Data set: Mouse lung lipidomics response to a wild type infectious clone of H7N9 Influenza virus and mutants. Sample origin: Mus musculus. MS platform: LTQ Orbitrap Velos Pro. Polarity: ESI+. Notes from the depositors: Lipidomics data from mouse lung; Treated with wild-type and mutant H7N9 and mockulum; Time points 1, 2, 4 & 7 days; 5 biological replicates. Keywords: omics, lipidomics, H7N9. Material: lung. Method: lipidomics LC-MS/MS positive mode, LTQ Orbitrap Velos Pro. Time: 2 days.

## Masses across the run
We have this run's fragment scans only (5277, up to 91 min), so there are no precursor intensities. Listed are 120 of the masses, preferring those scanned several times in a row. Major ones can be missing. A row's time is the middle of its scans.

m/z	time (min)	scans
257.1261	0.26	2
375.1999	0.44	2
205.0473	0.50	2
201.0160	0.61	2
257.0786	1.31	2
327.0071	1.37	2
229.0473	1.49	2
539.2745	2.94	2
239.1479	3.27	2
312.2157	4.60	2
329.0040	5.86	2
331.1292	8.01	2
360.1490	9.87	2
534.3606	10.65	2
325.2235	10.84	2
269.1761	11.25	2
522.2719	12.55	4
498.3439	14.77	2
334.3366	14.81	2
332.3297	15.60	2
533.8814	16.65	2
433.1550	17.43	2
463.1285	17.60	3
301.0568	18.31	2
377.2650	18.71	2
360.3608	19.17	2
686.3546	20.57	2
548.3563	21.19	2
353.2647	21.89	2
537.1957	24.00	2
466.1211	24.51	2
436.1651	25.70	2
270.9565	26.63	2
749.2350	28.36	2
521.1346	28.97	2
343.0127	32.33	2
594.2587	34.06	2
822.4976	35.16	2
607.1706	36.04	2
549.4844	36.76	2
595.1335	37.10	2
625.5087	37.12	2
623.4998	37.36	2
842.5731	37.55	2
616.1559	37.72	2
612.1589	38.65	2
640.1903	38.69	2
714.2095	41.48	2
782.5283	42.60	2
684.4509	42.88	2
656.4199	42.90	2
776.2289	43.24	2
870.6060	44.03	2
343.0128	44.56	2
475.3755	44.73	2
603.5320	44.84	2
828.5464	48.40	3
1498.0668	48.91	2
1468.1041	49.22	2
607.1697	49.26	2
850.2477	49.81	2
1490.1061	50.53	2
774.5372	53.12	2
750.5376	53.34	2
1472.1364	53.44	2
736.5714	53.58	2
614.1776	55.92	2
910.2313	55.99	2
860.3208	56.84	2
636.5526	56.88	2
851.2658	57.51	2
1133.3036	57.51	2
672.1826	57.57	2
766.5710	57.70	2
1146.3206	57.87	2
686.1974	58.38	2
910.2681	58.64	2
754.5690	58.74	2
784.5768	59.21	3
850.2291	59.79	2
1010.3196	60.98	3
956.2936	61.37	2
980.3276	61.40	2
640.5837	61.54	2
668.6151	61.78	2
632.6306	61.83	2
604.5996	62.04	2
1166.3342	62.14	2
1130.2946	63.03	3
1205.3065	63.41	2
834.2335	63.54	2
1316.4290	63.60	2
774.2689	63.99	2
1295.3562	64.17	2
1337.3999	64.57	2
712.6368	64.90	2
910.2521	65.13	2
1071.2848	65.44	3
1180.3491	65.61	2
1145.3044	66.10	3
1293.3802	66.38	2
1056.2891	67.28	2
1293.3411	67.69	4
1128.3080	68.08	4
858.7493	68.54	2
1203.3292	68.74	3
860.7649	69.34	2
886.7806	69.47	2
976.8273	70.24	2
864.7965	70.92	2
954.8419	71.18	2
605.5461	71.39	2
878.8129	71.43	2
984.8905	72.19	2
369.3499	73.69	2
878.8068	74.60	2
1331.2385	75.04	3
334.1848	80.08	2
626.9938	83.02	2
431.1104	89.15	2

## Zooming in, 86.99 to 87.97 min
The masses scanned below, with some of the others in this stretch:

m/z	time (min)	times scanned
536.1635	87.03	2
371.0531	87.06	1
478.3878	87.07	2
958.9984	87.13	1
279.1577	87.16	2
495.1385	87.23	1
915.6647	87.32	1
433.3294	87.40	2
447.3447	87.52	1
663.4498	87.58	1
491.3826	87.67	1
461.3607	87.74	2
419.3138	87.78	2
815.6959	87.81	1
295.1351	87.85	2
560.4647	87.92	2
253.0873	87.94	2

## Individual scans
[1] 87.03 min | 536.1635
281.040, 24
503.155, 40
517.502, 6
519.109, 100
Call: Reads as siloxane background ion. A better scan would help confirm this.

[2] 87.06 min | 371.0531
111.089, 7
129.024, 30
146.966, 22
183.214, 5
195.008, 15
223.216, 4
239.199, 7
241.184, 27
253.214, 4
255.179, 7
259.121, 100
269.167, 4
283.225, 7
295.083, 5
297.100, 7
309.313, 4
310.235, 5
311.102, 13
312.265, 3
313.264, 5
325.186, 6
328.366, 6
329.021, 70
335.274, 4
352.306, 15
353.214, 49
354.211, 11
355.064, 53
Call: Reads as metal adduct ion. A better scan would help confirm this.

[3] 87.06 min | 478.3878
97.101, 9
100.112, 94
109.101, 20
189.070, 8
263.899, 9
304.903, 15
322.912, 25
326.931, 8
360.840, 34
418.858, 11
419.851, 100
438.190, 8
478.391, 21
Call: Low-mass fragments fit 109.101 C8H13+, 100.112 C6H14N+, 97.101 C7H13+. No confident formula. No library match.

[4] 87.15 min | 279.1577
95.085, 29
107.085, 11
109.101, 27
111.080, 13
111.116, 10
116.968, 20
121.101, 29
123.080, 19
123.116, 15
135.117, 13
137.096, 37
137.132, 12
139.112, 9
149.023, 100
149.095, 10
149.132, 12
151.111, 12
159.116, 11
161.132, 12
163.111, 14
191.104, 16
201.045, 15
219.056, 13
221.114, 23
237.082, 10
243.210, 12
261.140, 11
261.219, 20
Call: Tentatively Dibutyl phthalate, CCCCOC(=O)c1ccccc1C(=O)OCCCC or a related isomer (C16H22O4, [M+H]+). Class: Benzene and substituted derivatives.
Peaks: 95.085 C7H11+; 107.085 C8H11+; 109.101 C8H13+; 111.080 C7H11O+; 111.116 C8H15+; 121.101 C9H13+; 123.080 C8H11O+; 123.116 C9H15+; 135.117 C10H15+; 137.096 C9H13O+; 137.132 C10H17+; 139.112 C9H15O+; 149.023 C8H5O3+; 149.095 C10H13O+; 149.132 C11H17+; 151.111 C10H15O+; 159.116 C12H15+; 161.132 C12H17+; 163.111 C11H15O+
Ranked candidates for C16H22O4 [M+H]+: Dibutyl phthalate, CCCCOC(=O)c1ccccc1C(=O)OCCCC, p=0.07; Butyl isobutyl phthalate, CCCCOC(=O)c1ccccc1C(=O)OCC(C)C, p=0.04; Octyl hydrogen phthalate, CCCCCCCCOC(=O)c1ccccc1C(=O)O, p=0.03; something else, p=0.86

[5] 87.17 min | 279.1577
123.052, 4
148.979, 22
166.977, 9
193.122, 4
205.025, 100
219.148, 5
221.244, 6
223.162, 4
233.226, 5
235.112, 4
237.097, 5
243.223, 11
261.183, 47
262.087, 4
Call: Ion formula C16H23O4+; adduct and structure open. A better scan would help confirm this. Much of the strong signal is not assigned to this ion.

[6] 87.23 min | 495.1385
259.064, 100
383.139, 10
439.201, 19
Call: Formula candidates: C23H28O10P+ 0.09. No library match.

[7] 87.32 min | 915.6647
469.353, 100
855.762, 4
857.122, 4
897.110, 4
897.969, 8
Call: Ion formula probably C56H92NaO8+. A better scan would help confirm this.
Peaks: 469.353 C27H49O6+

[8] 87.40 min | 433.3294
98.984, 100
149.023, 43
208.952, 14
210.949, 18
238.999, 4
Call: Ion formula probably C27H45O4+. Much of the strong signal is not assigned to this ion.

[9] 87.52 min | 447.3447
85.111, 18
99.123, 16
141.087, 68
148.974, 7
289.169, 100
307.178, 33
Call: Ion formula probably C28H47O4+. Much of the strong signal is not assigned to this ion.

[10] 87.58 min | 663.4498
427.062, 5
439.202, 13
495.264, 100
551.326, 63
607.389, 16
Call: [M+H]+ of C42H63O4P, probably Tris(2,4-di-tert-butylphenyl)phosphate, CC(C)(C)c1ccc(OP(=O)(Oc2ccc(C(C)(C)C)cc2C(C)(C)C)Oc2ccc(C(C)(C)C)cc2C(C)(C)C)c(C(C)(C)C)c1. Class: Organic phosphoric acids and derivatives.
Peaks: 439.202 C26H32O4P+; 495.264 C30H40O4P+; 551.326 C34H48O4P+; 607.389 C38H56O4P+ (loss of C4H8)
Ranked candidates for C42H63O4P [M+H]+: Tris(2,4-di-tert-butylphenyl)phosphate, CC(C)(C)c1ccc(OP(=O)(Oc2ccc(C(C)(C)C)cc2C(C)(C)C)Oc2ccc(C(C)(C)C)cc2C(C)(C)C)c(C(C)(C)C)c1, p=0.80; tris(3,5-ditert-butylphenyl) phosphate, CC(C)(C)c1cc(OP(=O)(Oc2cc(C(C)(C)C)cc(C(C)(C)C)c2)Oc2cc(C(C)(C)C)cc(C(C)(C)C)c2)cc(C(C)(C)C)c1, p=0.04; something else, p=0.16

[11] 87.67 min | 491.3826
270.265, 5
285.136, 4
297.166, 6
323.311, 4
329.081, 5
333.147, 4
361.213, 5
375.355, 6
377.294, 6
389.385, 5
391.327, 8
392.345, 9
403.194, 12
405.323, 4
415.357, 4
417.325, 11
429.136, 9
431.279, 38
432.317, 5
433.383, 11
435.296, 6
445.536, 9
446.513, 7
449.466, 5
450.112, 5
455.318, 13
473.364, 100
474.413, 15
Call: Ion formula probably C29H51N2O4+. A better scan would help confirm this. Much of the strong signal is not assigned to this ion.

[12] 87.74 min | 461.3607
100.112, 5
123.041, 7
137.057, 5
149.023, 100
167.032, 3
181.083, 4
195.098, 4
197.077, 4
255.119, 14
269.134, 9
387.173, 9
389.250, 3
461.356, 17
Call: Ion C29H49O4+, likely [M+H]+ of C29H48O4; structure open. Class: Benzene and substituted derivatives. A better scan would help confirm this.
Peaks: 149.023 C8H5O3+; 461.356 C29H49O4+ precursor
Ranked candidates for C29H48O4 [M+H]+: 1-O-decyl 2-O-undecyl benzene-1,2-dicarboxylate, CCCCCCCCCCCOC(=O)c1ccccc1C(=O)OCCCCCCCCCC, p=0.15; 2-henicosoxycarbonylbenzoic acid, CCCCCCCCCCCCCCCCCCCCCOC(=O)c1ccccc1C(=O)O, p=0.05; something else, p=0.80

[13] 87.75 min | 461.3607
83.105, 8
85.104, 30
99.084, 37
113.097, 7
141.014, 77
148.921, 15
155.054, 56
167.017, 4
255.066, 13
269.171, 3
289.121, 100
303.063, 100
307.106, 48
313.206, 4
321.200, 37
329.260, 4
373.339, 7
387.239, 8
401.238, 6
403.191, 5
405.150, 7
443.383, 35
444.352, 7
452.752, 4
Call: Ion formula probably C29H49O4+. A better scan would help confirm this. Much of the strong signal is not assigned to this ion.

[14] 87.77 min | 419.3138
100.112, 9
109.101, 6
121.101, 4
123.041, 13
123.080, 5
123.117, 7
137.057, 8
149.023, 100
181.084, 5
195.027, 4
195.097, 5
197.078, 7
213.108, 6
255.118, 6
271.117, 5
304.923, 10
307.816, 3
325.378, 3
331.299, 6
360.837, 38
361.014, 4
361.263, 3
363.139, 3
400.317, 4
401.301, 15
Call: Tentatively Diisononyl phthalate, CC(C)CCCCCCOC(=O)c1ccccc1C(=O)OCCCCCCC(C)C or a related isomer (C26H42O4, [M+H]+).
Peaks: 109.101 C8H13+; 123.080 C8H11O+; 123.117 C9H15+; 149.023 C8H5O3+; 181.084 C10H13O3+; 331.299 C23H39O+ (loss of C3H4O3); 401.301 C26H41O3+ (loss of H2O)
Ranked candidates for C26H42O4 [M+H]+: Diisononyl phthalate, CC(C)CCCCCCOC(=O)c1ccccc1C(=O)OCCCCCCC(C)C, p=0.50; something else, p=0.50

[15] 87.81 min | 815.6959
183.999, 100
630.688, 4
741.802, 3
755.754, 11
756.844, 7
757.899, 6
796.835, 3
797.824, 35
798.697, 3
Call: A weak lead: SM 42:1;O2, C47H95N2O6P, [M+H]+.
Peaks: 183.999 C3H7NO6P+

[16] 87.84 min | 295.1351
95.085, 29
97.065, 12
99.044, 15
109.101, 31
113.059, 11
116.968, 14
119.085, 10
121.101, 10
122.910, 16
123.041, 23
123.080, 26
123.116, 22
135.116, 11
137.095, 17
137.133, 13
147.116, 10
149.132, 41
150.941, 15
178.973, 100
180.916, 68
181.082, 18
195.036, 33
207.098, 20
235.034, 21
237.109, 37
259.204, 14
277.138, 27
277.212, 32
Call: Low-mass fragments fit 149.132 C11H17+, 147.116 C11H15+, 137.133 C10H17+, 135.116 C10H15+, 123.116 C9H15+, 123.080 C8H11O+, 121.101 C9H13+, 119.085 C9H11+, 109.101 C8H13+, 99.044 C5H7O2+, 97.065 C6H9O+, 95.085 C7H11+. No confident formula. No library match.

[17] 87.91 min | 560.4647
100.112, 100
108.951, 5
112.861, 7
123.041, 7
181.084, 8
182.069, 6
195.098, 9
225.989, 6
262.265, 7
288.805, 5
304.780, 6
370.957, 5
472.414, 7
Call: Ion formula probably C35H62NO4+. A better scan would help confirm this.
Peaks: 100.112 C6H14N+; 472.414 C31H54NO2+ (loss of C4H8O2)

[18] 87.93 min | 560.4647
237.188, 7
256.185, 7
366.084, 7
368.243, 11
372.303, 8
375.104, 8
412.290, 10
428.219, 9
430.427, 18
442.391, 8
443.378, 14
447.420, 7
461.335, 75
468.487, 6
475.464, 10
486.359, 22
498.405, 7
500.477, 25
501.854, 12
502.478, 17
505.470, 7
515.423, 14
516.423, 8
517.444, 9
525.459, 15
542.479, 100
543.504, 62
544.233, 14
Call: Ion formula probably C35H62NO4+. A better scan would help confirm this. Much of the strong signal is not assigned to this ion.

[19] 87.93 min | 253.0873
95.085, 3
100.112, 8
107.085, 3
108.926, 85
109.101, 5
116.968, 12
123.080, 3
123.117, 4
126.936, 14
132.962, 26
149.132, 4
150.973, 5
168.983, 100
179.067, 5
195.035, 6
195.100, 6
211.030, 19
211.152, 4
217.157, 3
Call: Low-mass fragments fit 109.101 C8H13+. No confident formula. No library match.

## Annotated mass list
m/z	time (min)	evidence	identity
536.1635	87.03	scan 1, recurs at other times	probably a siloxane background ion (perhaps background, or a peak's tail)
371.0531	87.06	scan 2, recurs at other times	probably a metal adduct ion (perhaps background, or a peak's tail)
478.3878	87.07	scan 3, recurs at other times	unlabelled (perhaps background, or a peak's tail)
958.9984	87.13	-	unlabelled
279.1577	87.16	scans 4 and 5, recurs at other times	tentatively Dibutyl phthalate or an isomer, C16H22O4 [M+H]+, usually a lab contaminant (perhaps background, or a peak's tail)
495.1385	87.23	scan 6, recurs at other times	unlabelled (perhaps background, or a peak's tail)
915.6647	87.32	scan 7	tentatively C56H92NaO8+
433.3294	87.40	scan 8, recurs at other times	tentatively C27H45O4+ (the spectrum may be mixed) (perhaps background, or a peak's tail)
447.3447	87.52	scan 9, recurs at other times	tentatively C28H47O4+ (the spectrum may be mixed) (perhaps background, or a peak's tail)
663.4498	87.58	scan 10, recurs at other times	likely Tris(2,4-di-tert-butylphenyl)phosphate, C42H63O4P [M+H]+, usually a lab contaminant (perhaps background, or a peak's tail)
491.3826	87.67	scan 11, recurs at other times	tentatively C29H51N2O4+ (the spectrum may be mixed) (perhaps background, or a peak's tail)
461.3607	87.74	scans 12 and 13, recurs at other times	probably C29H48O4 [M+H]+ (perhaps background, or a peak's tail)
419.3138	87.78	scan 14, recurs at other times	tentatively Diisononyl phthalate or an isomer, C26H42O4 [M+H]+, usually a lab contaminant (perhaps background, or a peak's tail)
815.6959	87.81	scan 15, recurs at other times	tentatively SM 42:1;O2, C47H95N2O6P [M+H]+ (perhaps background, or a peak's tail)
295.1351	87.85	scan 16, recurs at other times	unlabelled (perhaps background, or a peak's tail)
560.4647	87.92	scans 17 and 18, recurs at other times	tentatively C35H62NO4+ (perhaps background, or a peak's tail)
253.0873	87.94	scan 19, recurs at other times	unlabelled (perhaps background, or a peak's tail)